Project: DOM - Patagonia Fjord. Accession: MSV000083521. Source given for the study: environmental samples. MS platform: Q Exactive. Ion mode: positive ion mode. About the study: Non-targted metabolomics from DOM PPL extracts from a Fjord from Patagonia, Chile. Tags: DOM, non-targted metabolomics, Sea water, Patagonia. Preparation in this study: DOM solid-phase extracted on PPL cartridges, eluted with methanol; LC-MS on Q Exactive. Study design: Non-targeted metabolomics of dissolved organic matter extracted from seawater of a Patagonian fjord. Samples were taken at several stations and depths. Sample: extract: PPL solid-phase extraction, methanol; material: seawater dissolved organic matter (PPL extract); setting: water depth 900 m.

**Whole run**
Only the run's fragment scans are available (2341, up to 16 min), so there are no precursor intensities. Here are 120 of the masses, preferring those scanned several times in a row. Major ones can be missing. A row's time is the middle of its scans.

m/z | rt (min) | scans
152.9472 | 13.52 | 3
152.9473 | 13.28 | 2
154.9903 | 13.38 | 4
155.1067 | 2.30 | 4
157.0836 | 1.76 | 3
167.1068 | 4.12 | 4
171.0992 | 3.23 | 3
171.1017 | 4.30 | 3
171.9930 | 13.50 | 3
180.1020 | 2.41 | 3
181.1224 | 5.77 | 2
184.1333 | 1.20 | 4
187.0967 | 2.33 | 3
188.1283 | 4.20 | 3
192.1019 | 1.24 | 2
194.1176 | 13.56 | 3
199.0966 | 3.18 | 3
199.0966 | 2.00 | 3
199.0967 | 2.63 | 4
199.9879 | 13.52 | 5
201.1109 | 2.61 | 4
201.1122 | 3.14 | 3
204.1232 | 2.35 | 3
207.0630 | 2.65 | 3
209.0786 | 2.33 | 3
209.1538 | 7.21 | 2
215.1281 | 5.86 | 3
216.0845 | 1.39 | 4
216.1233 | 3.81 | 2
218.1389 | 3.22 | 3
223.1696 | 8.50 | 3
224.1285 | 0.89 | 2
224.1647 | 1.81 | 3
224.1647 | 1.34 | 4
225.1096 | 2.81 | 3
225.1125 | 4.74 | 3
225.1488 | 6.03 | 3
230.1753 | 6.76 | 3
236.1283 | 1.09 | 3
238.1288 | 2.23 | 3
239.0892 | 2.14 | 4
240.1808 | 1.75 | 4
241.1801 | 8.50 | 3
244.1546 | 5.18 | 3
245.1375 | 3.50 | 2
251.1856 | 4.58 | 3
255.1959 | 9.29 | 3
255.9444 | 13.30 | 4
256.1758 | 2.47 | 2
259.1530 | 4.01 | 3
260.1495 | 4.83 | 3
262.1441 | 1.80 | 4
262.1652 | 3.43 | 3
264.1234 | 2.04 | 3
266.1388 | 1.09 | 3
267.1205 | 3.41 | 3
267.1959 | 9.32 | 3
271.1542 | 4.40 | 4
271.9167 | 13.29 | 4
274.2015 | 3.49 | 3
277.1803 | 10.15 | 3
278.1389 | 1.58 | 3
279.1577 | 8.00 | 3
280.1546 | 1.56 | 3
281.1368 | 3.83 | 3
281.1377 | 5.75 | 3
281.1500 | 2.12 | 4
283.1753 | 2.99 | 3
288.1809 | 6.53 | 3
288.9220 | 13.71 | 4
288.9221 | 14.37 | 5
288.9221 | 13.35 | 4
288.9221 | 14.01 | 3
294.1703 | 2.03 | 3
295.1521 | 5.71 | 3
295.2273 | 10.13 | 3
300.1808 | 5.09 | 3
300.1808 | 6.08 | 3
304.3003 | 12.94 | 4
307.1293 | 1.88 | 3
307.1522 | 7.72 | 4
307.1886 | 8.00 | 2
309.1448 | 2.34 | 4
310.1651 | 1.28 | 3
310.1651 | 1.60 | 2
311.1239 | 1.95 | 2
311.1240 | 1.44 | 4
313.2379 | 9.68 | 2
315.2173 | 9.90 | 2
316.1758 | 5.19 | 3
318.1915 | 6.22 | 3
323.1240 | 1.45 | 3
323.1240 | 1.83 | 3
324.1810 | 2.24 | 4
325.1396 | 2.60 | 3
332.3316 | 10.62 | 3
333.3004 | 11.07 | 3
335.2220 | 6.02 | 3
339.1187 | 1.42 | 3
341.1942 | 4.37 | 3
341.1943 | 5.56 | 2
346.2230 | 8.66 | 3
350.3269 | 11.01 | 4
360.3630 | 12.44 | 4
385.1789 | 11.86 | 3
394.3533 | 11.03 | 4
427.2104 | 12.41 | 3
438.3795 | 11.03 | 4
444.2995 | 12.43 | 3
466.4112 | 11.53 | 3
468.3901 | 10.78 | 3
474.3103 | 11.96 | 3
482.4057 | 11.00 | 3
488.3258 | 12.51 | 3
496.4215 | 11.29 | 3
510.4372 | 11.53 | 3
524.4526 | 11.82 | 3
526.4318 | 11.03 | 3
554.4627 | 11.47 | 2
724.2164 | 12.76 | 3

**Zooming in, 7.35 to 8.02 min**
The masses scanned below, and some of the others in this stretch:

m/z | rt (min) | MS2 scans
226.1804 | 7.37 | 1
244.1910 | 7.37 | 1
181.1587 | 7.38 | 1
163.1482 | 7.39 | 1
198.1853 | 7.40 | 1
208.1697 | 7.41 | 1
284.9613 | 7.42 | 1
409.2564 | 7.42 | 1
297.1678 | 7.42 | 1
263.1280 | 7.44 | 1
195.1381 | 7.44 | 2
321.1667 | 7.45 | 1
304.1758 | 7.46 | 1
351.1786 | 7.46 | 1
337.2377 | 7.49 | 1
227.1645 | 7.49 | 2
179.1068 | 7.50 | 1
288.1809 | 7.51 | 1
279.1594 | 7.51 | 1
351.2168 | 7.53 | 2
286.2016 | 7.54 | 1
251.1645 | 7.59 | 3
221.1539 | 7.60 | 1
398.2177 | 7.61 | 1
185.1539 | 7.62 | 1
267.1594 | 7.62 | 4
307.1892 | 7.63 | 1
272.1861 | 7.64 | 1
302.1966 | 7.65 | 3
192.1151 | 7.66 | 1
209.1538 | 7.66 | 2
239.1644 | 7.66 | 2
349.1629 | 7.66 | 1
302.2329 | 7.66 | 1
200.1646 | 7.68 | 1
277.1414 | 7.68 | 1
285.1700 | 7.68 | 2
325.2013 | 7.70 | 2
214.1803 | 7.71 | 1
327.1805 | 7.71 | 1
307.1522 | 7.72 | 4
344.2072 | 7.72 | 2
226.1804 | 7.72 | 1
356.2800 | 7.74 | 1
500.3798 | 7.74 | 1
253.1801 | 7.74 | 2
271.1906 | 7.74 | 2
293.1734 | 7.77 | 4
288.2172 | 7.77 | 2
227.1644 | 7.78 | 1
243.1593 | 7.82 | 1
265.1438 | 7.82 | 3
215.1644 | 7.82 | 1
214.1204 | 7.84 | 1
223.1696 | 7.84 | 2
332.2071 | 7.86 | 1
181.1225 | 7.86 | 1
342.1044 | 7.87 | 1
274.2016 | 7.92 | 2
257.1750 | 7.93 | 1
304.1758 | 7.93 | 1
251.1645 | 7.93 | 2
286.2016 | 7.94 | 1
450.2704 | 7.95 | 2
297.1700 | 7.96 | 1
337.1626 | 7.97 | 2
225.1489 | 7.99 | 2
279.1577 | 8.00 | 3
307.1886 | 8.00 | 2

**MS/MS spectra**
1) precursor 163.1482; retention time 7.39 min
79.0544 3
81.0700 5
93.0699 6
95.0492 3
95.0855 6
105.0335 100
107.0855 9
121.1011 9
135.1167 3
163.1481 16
Best ion formula, uncertain: C12H19+. May be an in-source fragment. Much of the strong signal is not assigned to this ion.

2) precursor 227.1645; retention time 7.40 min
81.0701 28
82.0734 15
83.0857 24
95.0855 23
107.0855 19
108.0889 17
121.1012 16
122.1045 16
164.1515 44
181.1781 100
Likely formula C13H22O3 ([M+H]+, ion C13H23O3+). Much of the strong signal is not assigned to this ion.

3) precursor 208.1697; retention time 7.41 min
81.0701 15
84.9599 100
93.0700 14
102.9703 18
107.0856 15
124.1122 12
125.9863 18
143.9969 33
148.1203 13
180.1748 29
Best ion formula, uncertain: C13H22NO+. Much of the strong signal is not assigned to this ion.

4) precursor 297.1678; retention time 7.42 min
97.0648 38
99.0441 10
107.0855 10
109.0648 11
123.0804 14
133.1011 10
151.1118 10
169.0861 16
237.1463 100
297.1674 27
Best ion formula, uncertain: C14H26NaO5+. The call may need more than this one scan.
Annotated peaks:
297.1674 = C14H26NaO5+ precursor
237.1463 = C12H22NaO3+ (C2H4O2 lost)
169.0861 = C9H13O3+
151.1118 = C10H15O+
109.0648 = C7H9O+
107.0855 = C8H11+
99.0441 = C5H7O2+ (C9H19NaO3 lost)
97.0648 = C6H9O+

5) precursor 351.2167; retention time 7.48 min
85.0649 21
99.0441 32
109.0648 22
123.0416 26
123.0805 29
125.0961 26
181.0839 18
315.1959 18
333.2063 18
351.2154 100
Ion formula C20H31O5+; adduct and structure open. This scan alone may not settle the call.
Annotated peaks:
351.2154 = C20H31O5+ precursor
333.2063 = C20H29O4+ (H2O lost)
315.1959 = C20H27O3+ (2 H2O lost)
125.0961 = C8H13O+
109.0648 = C7H9O+
99.0441 = C5H7O2+
85.0649 = C5H9O+

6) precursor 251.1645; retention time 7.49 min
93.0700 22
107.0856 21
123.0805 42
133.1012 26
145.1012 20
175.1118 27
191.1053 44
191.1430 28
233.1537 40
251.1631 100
Likely formula C15H22O3 ([M+H]+, ion C15H23O3+).
Annotated peaks:
251.1631 = C15H23O3+ precursor
233.1537 = C15H21O2+ (H2O lost)
191.1430 = C13H19O+ (C2H4O2 lost)
175.1118 = C12H15O+ (C3H8O2 lost)
145.1012 = C11H13+ (C4H10O3 lost)
107.0856 = C8H11+ (C7H12O3 lost)
93.0700 = C7H9+ (C8H14O3 lost)

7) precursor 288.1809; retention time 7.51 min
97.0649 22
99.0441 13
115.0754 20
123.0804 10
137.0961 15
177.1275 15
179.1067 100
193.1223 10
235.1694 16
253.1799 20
Likely formula C14H22O5 ([M+NH4]+, ion C14H26NO5+).
Annotated peaks:
193.1223 = C12H17O2+
179.1067 = C11H15O2+
177.1275 = C12H17O+
137.0961 = C9H13O+ (C5H13NO4 lost)
115.0754 = C6H11O2+ (C8H15NO3 lost)
99.0441 = C5H7O2+ (C9H19NO3 lost)
97.0649 = C6H9O+ (C8H17NO4 lost)

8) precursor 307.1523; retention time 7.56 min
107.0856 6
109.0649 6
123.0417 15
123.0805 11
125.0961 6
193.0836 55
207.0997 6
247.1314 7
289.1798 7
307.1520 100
Likely formula C15H24O5 ([M+Na]+, ion C15H24NaO5+).
Annotated peaks:
307.1520 = C15H24NaO5+ precursor
247.1314 = C13H20NaO3+ (C2H4O2 lost)
207.0997 = C10H16NaO3+ (C5H8O2 lost)
193.0836 = C9H14NaO3+ (C6H10O2 lost)
125.0961 = C8H13O+ (C7H11NaO4 lost)
123.0417 = C5H8NaO2+ (C10H16O3 lost)
109.0649 = C7H9O+ (C8H15NaO4 lost)
107.0856 = C8H11+

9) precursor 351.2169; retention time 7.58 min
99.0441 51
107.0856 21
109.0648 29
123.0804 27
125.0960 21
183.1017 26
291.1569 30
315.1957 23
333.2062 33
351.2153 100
Likely formula C20H30O5 ([M+H]+, ion C20H31O5+).
Annotated peaks:
351.2153 = C20H31O5+ precursor
333.2062 = C20H29O4+ (H2O lost)
315.1957 = C20H27O3+ (2 H2O lost)
183.1017 = C10H15O3+ (C10H16O2 lost)
125.0960 = C8H13O+
109.0648 = C7H9O+
107.0856 = C8H11+
99.0441 = C5H7O2+

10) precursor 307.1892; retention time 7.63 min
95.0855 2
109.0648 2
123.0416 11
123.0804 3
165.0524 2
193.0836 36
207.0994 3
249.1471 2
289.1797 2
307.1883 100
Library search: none. No formula scored well. Fragments with one fitting formula: 109.0648 C7H9O+, 95.0855 C7H11+.

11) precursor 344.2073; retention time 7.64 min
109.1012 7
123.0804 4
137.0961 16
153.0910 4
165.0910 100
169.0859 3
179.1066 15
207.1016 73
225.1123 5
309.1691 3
Tentatively CC(=O)OC1C=C(CO)C(=O)C(OC(=O)CC(C)C)C1C(C)C or a related isomer (C17H26O6, [M+NH4]+). Likely class: Prenol lipids.
Ranked candidates for C17H26O6 [M+NH4]+:
CC(=O)OC1C=C(CO)C(=O)C(OC(=O)CC(C)C)C1C(C)C 15%
CCC(C)C(=O)OC1C=C(CO)C(=O)C(OC(C)=O)C1C(C)C 6%
other 79%
Annotated peaks:
225.1123 = C12H17O4+ (C5H13NO2 lost)
179.1066 = C11H15O2+ (C6H15NO4 lost)
165.0910 = C10H13O2+ (C7H17NO4 lost)
153.0910 = C9H13O2+ (C8H17NO4 lost)
137.0961 = C9H13O+
109.1012 = C8H13+

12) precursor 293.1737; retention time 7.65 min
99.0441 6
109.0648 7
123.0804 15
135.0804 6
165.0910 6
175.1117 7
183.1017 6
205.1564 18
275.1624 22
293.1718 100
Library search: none. No formula scored well. Mass differences fit H2O to 275.1624. Fragments with one fitting formula: 109.0648 C7H9O+, 99.0441 C5H7O2+.

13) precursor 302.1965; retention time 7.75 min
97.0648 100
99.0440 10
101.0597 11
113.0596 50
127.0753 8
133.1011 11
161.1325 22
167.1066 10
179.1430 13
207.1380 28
Ion formula C15H28NO5+; adduct and structure open.
Annotated peaks:
207.1380 = C13H19O2+
179.1430 = C12H19O+ (C3H9NO4 lost)
167.1066 = C10H15O2+ (C5H13NO3 lost)
161.1325 = C12H17+
127.0753 = C7H11O2+ (C8H17NO3 lost)
113.0596 = C6H9O2+ (C9H19NO3 lost)
101.0597 = C5H9O2+
99.0440 = C5H7O2+
97.0648 = C6H9O+

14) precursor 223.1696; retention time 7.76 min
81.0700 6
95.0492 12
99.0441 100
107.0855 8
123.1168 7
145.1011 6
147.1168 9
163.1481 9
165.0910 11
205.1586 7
Ion formula C14H23O2+; adduct and structure open.
Annotated peaks:
205.1586 = C14H21O+ (H2O lost)
165.0910 = C10H13O2+ (C4H10 lost)
163.1481 = C12H19+ (C2H4O2 lost)
147.1168 = C11H15+ (C3H8O2 lost)
145.1011 = C11H13+
123.1168 = C9H15+ (C5H8O2 lost)
107.0855 = C8H11+ (C6H12O2 lost)
99.0441 = C5H7O2+ (C9H16 lost)
95.0492 = C6H7O+ (C8H16O lost)
81.0700 = C6H9+ (C8H14O2 lost)

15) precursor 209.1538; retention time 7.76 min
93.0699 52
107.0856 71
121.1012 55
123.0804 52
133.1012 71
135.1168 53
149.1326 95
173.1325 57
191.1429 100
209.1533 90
Ion formula C13H21O2+; adduct and structure open.
Annotated peaks:
209.1533 = C13H21O2+ precursor
191.1429 = C13H19O+ (H2O lost)
173.1325 = C13H17+ (2 H2O lost)
149.1326 = C11H17+ (C2H4O2 lost)
135.1168 = C10H15+ (C3H6O2 lost)
107.0856 = C8H11+ (C5H10O2 lost)
93.0699 = C7H9+ (C6H12O2 lost)

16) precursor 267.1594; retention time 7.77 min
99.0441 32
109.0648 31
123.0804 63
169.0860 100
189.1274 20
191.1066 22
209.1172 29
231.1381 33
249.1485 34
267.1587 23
Ion formula C15H23O4+; adduct and structure open.
Annotated peaks:
267.1587 = C15H23O4+ precursor
249.1485 = C15H21O3+ (H2O lost)
231.1381 = C15H19O2+ (2 H2O lost)
209.1172 = C12H17O3+ (C3H6O lost)
191.1066 = C12H15O2+ (C3H8O2 lost)
189.1274 = C13H17O+ (C2H6O3 lost)
169.0860 = C9H13O3+ (C6H10O lost)
109.0648 = C7H9O+ (C8H14O3 lost)
99.0441 = C5H7O2+ (C10H16O2 lost)

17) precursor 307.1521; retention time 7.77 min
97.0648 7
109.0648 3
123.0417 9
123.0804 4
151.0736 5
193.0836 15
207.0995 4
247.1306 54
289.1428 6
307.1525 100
Likely formula C15H24O5 ([M+Na]+, ion C15H24NaO5+).
Annotated peaks:
307.1525 = C15H24NaO5+ precursor
247.1306 = C13H20NaO3+ (C2H4O2 lost)
207.0995 = C10H16NaO3+ (C5H8O2 lost)
193.0836 = C9H14NaO3+ (C6H10O2 lost)
151.0736 = C7H12NaO2+ (C8H12O3 lost)
123.0417 = C5H8NaO2+ (C10H16O3 lost)
109.0648 = C7H9O+ (C8H15NaO4 lost)
97.0648 = C6H9O+

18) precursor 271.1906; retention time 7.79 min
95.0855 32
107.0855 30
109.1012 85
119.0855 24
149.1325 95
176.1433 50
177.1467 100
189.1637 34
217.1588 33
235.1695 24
Likely formula C15H26O4 ([M+H]+, ion C15H27O4+).
Annotated peaks:
235.1695 = C15H23O2+ (2 H2O lost)
217.1588 = C15H21O+ (3 H2O lost)
189.1637 = C14H21+
149.1325 = C11H17+ (C4H10O4 lost)
119.0855 = C9H11+
109.1012 = C8H13+ (C7H14O4 lost)
107.0855 = C8H11+ (C7H16O4 lost)
95.0855 = C7H11+ (C8H16O4 lost)

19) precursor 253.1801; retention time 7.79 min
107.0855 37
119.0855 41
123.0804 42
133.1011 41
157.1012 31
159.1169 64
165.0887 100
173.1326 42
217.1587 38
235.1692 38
Ion formula C15H25O3+; adduct and structure open.
Annotated peaks:
235.1692 = C15H23O2+ (H2O lost)
217.1587 = C15H21O+ (2 H2O lost)
173.1326 = C13H17+
159.1169 = C12H15+
157.1012 = C12H13+
119.0855 = C9H11+ (C6H14O3 lost)
107.0855 = C8H11+ (C7H14O3 lost)

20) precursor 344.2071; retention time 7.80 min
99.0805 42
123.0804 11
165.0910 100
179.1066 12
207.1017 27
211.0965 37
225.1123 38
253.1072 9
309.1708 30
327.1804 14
Likely formula C17H26O6 ([M+NH4]+, ion C17H30NO6+).
Annotated peaks:
327.1804 = C17H27O6+ (NH3 lost)
309.1708 = C17H25O5+ (H2O + NH3 lost)
225.1123 = C12H17O4+ (C5H13NO2 lost)
211.0965 = C11H15O4+ (C6H15NO2 lost)
179.1066 = C11H15O2+ (C6H15NO4 lost)
165.0910 = C10H13O2+ (C7H17NO4 lost)
99.0805 = C6H11O+

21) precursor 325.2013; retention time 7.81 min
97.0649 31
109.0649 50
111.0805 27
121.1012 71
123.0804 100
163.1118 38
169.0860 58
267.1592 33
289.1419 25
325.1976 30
Ion formula C18H29O5+; adduct and structure open.
Annotated peaks:
325.1976 = C18H29O5+ precursor
267.1592 = C15H23O4+ (C3H6O lost)
169.0860 = C9H13O3+ (C9H16O2 lost)
163.1118 = C11H15O+ (C7H14O4 lost)
111.0805 = C7H11O+
109.0649 = C7H9O+
97.0649 = C6H9O+

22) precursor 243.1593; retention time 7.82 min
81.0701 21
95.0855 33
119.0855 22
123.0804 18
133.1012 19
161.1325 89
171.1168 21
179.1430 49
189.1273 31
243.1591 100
Tentatively the lipid FA 13:2;O2 (C13H22O4, [M+H]+).
Annotated peaks:
243.1591 = C13H23O4+ precursor
189.1273 = C13H17O+ (3 H2O lost)
179.1430 = C12H19O+ (CH2O2 + H2O lost)
171.1168 = C13H15+
161.1325 = C12H17+
119.0855 = C9H11+
95.0855 = C7H11+ (C6H12O4 lost)
81.0701 = C6H9+ (C7H14O4 lost)

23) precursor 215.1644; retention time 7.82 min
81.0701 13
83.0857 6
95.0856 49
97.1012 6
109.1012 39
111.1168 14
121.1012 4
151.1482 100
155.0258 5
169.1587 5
Ion formula C12H23O3+; adduct and structure open.
Annotated peaks:
169.1587 = C11H21O+ (CH2O2 lost)
151.1482 = C11H19+ (CH2O2 + H2O lost)
111.1168 = C8H15+ (C4H8O3 lost)
109.1012 = C8H13+ (C4H10O3 lost)
97.1012 = C7H13+ (C5H10O3 lost)
95.0856 = C7H11+ (C5H12O3 lost)
83.0857 = C6H11+ (C6H12O3 lost)
81.0701 = C6H9+ (C6H14O3 lost)

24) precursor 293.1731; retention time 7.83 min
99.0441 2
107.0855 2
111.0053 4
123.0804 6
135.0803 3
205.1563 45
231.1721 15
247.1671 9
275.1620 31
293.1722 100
Likely formula C15H26O4 ([M+Na]+, ion C15H26NaO4+).
Annotated peaks:
293.1722 = C15H26NaO4+ precursor
275.1620 = C15H24NaO3+ (H2O lost)
247.1671 = C14H24NaO2+ (CH2O2 lost)
231.1721 = C14H24NaO+ (CH2O3 lost)
205.1563 = C12H22NaO+ (C3H4O3 lost)
111.0053 = C3H4NaO3+ (C12H22O lost)
107.0855 = C8H11+ (C7H15NaO4 lost)
99.0441 = C5H7O2+ (C10H19NaO2 lost)

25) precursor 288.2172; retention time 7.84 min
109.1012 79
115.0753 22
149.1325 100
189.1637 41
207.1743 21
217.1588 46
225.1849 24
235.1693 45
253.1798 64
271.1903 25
Appears at about the same time as scan 18, and together they fit one molecule, C15H26O4, as [M+H]+ there and [M+NH4]+ here. So this ion is probably C15H30NO4+.
Annotated peaks:
271.1903 = C15H27O4+ (NH3 lost)
253.1798 = C15H25O3+ (H2O + NH3 lost)
235.1693 = C15H23O2+ (2 H2O + NH3 lost)
225.1849 = C14H25O2+ (CH5NO2 lost)
217.1588 = C15H21O+
207.1743 = C14H23O+
189.1637 = C14H21+
149.1325 = C11H17+
115.0753 = C6H11O2+ (C9H19NO2 lost)
109.1012 = C8H13+ (C7H17NO4 lost)

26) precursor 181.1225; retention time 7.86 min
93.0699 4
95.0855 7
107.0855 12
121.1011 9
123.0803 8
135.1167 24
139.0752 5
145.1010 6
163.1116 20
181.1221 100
Level 2: Dihydroactinidiolide | C11H16O2 | [M+H]+ | CC1(C)CCCC2(C)OC(=O)C=C12.
Annotated peaks:
181.1221 = C11H17O2+ precursor
163.1116 = C11H15O+ (H2O lost)
145.1010 = C11H13+ (2 H2O lost)
139.0752 = C8H11O2+ (C3H6 lost)
135.1167 = C10H15+ (CH2O2 lost)
107.0855 = C8H11+ (C3H6O2 lost)
95.0855 = C7H11+ (C4H6O2 lost)
93.0699 = C7H9+ (C4H8O2 lost)

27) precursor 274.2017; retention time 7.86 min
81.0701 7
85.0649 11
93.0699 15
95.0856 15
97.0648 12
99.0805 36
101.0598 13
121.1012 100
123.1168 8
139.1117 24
Ion formula C14H28NO4+; adduct and structure open.
Annotated peaks:
139.1117 = C9H15O+ (C5H13NO3 lost)
123.1168 = C9H15+ (C5H13NO4 lost)
101.0598 = C5H9O2+ (C9H19NO2 lost)
99.0805 = C6H11O+ (C8H17NO3 lost)
97.0648 = C6H9O+ (C8H19NO3 lost)
95.0856 = C7H11+ (C7H17NO4 lost)
93.0699 = C7H9+
85.0649 = C5H9O+ (C9H19NO3 lost)
81.0701 = C6H9+ (C8H19NO4 lost)

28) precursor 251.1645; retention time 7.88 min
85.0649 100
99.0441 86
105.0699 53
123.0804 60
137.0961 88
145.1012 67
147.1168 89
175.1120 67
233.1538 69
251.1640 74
Ion formula C15H23O3+; adduct and structure open.
Annotated peaks:
251.1640 = C15H23O3+ precursor
233.1538 = C15H21O2+ (H2O lost)
175.1120 = C12H15O+ (C3H8O2 lost)
147.1168 = C11H15+ (C4H8O3 lost)
145.1012 = C11H13+ (C4H10O3 lost)
137.0961 = C9H13O+ (C6H10O2 lost)
105.0699 = C8H9+ (C7H14O3 lost)
99.0441 = C5H7O2+ (C10H16O lost)
85.0649 = C5H9O+ (C10H14O2 lost)

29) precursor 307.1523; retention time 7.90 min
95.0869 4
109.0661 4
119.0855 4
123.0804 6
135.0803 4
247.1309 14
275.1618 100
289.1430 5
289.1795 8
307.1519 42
Ion formula C15H24NaO5+; adduct and structure open. This scan alone may not settle the call.

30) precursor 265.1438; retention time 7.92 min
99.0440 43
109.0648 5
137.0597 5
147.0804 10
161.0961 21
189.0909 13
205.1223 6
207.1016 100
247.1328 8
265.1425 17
Ion formula C15H21O4+; adduct and structure open.
Ranked candidates:
CC(=O)CCC1=C(C)CC2OC(=O)C(C)C2CC1=O as [M+H]+ 6%
4,4-bis(2-oxopropyl)nonane-2,5,8-trione, CC(=O)CCC(=O)C(CC(C)=O)(CC(C)=O)CC(C)=O as [M+H-H2O]+ 6%
other 88%
Annotated peaks:
265.1425 = C15H21O4+ precursor
247.1328 = C15H19O3+ (H2O lost)
207.1016 = C12H15O3+ (C3H6O lost)
205.1223 = C13H17O2+ (C2H4O2 lost)
189.0909 = C12H13O2+ (C3H8O2 lost)
161.0961 = C11H13O+ (C4H8O3 lost)
147.0804 = C10H11O+ (C5H10O3 lost)
137.0597 = C8H9O2+ (C7H12O2 lost)
109.0648 = C7H9O+ (C8H12O3 lost)
99.0440 = C5H7O2+ (C10H14O2 lost)

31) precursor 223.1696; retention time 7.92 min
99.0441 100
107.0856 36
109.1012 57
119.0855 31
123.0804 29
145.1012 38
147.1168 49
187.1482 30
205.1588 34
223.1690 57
Ion formula C14H23O2+; adduct and structure open.
Annotated peaks:
223.1690 = C14H23O2+ precursor
205.1588 = C14H21O+ (H2O lost)
187.1482 = C14H19+ (2 H2O lost)
147.1168 = C11H15+ (C3H8O2 lost)
145.1012 = C11H13+
119.0855 = C9H11+ (C5H12O2 lost)
109.1012 = C8H13+ (C6H10O2 lost)
107.0856 = C8H11+ (C6H12O2 lost)
99.0441 = C5H7O2+ (C9H16 lost)

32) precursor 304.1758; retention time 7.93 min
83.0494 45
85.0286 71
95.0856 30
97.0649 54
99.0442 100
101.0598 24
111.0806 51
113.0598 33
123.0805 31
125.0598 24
Likely formula C14H22O6 ([M+NH4]+, ion C14H26NO6+).
Annotated peaks:
125.0598 = C7H9O2+ (C7H17NO4 lost)
113.0598 = C6H9O2+ (C8H17NO4 lost)
111.0806 = C7H11O+ (C7H15NO5 lost)
101.0598 = C5H9O2+
99.0442 = C5H7O2+
97.0649 = C6H9O+
95.0856 = C7H11+
85.0286 = C4H5O2+
83.0494 = C5H7O+

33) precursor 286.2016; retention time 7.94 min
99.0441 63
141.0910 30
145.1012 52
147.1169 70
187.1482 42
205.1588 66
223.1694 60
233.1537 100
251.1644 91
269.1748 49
Likely formula C15H24O4 ([M+NH4]+, ion C15H28NO4+).
Annotated peaks:
269.1748 = C15H25O4+ (NH3 lost)
251.1644 = C15H23O3+ (H2O + NH3 lost)
233.1537 = C15H21O2+ (2 H2O + NH3 lost)
223.1694 = C14H23O2+ (CH5NO2 lost)
205.1588 = C14H21O+
187.1482 = C14H19+
147.1169 = C11H15+
145.1012 = C11H13+
141.0910 = C8H13O2+ (C7H15NO2 lost)
99.0441 = C5H7O2+ (C10H21NO2 lost)

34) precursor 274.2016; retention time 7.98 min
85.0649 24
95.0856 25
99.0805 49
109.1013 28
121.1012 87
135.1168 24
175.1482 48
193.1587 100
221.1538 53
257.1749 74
Ion formula C14H28NO4+; adduct and structure open.
Annotated peaks:
257.1749 = C14H25O4+ (NH3 lost)
221.1538 = C14H21O2+ (2 H2O + NH3 lost)
193.1587 = C13H21O+
175.1482 = C13H19+
135.1168 = C10H15+
109.1013 = C8H13+ (C6H15NO4 lost)
99.0805 = C6H11O+ (C8H17NO3 lost)
95.0856 = C7H11+ (C7H17NO4 lost)
85.0649 = C5H9O+ (C9H19NO3 lost)

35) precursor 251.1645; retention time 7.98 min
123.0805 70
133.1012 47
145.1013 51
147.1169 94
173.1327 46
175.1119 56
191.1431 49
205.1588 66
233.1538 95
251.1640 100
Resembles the [M+H]+ spectrum of Damsin (C=C1C(=O)OC2C1CCC(C)C1CCC(=O)C12C, m/z 249.1485); the precursor differs by +H2. (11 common, 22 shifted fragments) That gives C15H22O3 ([M+H]+). The scaffold is a hypothesis.
Annotated peaks:
251.1640 = C15H23O3+ precursor
233.1538 = C15H21O2+ (H2O lost)
205.1588 = C14H21O+ (CH2O2 lost)
191.1431 = C13H19O+ (C2H4O2 lost)
175.1119 = C12H15O+ (C3H8O2 lost)
173.1327 = C13H17+ (C2H6O3 lost)
147.1169 = C11H15+ (C4H8O3 lost)
145.1013 = C11H13+ (C4H10O3 lost)

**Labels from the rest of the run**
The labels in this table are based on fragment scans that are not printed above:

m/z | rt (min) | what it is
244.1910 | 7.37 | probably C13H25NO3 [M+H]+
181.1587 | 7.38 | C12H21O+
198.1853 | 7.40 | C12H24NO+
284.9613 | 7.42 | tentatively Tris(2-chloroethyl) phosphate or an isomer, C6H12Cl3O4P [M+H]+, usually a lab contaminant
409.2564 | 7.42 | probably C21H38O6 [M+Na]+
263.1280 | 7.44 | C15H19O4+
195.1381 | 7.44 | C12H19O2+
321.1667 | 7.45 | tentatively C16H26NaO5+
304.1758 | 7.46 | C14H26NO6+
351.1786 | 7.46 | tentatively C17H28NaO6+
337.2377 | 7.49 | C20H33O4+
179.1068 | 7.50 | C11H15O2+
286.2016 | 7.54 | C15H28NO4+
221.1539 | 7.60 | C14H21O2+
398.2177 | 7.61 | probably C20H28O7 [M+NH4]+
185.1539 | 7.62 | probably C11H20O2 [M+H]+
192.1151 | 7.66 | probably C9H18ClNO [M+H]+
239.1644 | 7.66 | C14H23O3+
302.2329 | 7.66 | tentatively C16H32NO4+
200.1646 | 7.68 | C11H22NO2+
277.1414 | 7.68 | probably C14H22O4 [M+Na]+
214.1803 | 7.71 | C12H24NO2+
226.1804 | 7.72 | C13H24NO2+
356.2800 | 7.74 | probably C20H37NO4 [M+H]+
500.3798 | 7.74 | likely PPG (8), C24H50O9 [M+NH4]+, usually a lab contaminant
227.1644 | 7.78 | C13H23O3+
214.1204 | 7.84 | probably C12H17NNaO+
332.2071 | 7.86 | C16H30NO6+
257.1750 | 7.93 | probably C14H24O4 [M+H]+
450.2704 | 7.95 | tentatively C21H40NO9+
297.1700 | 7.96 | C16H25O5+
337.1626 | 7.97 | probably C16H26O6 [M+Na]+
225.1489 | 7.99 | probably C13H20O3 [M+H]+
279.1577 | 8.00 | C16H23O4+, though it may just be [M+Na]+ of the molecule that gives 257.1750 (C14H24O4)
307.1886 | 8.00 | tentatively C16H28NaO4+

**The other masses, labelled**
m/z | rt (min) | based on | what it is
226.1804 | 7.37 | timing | probably [M+H-H2O]+ of the molecule that gives 244.1910 (C13H25NO3)
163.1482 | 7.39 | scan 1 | tentatively C12H19+ (the spectrum may be mixed)
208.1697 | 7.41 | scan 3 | tentatively C13H22NO+ (the spectrum may be mixed)
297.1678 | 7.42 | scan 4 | tentatively C14H26NaO5+
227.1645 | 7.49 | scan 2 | probably C13H22O3 [M+H]+ (the spectrum may be mixed)
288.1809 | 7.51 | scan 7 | probably C14H22O5 [M+NH4]+
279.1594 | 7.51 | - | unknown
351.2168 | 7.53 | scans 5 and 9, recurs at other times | probably C20H30O5 [M+H]+ (perhaps background, or a peak's tail)
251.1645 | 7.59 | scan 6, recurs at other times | probably C15H22O3 [M+H]+ (perhaps background, or a peak's tail)
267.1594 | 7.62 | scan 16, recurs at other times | C15H23O4+ (perhaps background, or a peak's tail)
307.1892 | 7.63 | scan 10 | unknown
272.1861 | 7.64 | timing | probably [M+NH4]+ of the molecule that gives 277.1414 (C14H22O4)
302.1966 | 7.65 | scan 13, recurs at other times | C15H28NO5+ (perhaps background, or a peak's tail)
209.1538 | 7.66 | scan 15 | C13H21O2+
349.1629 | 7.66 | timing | probably [M+Na]+ of the molecule that gives 344.2072 (tentatively CC(=O)OC1C=C(CO)C(=O)C(OC(=O)CC(C)C)C1C(C)C or an isomer)
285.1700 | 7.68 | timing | probably [M+H]+ of the molecule that gives 307.1522 (C15H24O5)
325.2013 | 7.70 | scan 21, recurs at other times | C18H29O5+ (perhaps background, or a peak's tail)
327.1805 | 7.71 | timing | probably [M+H]+ of the molecule that gives 344.2072 (tentatively CC(=O)OC1C=C(CO)C(=O)C(OC(=O)CC(C)C)C1C(C)C or an isomer)
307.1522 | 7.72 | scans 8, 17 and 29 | probably C15H24O5 [M+Na]+
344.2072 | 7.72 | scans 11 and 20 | tentatively CC(=O)OC1C=C(CO)C(=O)C(OC(=O)CC(C)C)C1C(C)C or an isomer, C17H26O6 [M+NH4]+
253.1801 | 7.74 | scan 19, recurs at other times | C15H25O3+ (perhaps background, or a peak's tail)
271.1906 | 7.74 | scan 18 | probably C15H26O4 [M+H]+
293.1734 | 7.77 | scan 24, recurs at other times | probably C15H26O4 [M+Na]+ (perhaps background, or a peak's tail)
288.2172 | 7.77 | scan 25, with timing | probably [M+NH4]+ of the molecule that gives 271.1906 (C15H26O4)
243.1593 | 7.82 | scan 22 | tentatively FA 13:2;O2, C13H22O4 [M+H]+
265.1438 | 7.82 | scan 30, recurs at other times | C15H21O4+ (perhaps background, or a peak's tail)
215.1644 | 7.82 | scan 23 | C12H23O3+
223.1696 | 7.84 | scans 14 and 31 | C14H23O2+
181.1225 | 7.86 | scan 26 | putatively Dihydroactinidiolide, C11H16O2 [M+H]+
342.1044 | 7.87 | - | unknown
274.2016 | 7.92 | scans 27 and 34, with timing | probably [M+NH4]+ of the molecule that gives 257.1750 (C14H24O4)
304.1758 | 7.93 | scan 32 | probably C14H22O6 [M+NH4]+
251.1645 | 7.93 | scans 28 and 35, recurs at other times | probably C15H22O3 [M+H]+ (perhaps background, or a peak's tail)
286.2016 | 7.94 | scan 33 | probably C15H24O4 [M+NH4]+

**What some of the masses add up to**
- At 7.37 min, 2 masses probably come from one molecule, C13H25NO3: 244.1910 [M+H]+ and 226.1804 [M+H-H2O]+.
- At 7.68 min, 2 masses probably come from one molecule, C14H22O4: 277.1414 [M+Na]+ and 272.1861 [M+NH4]+.
- At 7.72 min, 2 masses probably come from one molecule, C15H24O5: 307.1522 [M+Na]+ and 285.1700 [M+H]+.
- At 7.72 min, 3 masses probably come from one molecule, tentatively CC(=O)OC1C=C(CO)C(=O)C(OC(=O)CC(C)C)C1C(C)C or an isomer (C17H26O6): 344.2072 [M+NH4]+, 327.1805 [M+H]+ and 349.1629 [M+Na]+.
- At 7.74 min, 2 masses probably come from one molecule, C15H26O4: 271.1906 [M+H]+ and 288.2172 [M+NH4]+.
- At 7.93 min, 2 masses probably come from one molecule, C14H24O4: 257.1750 [M+H]+ and 274.2016 [M+NH4]+.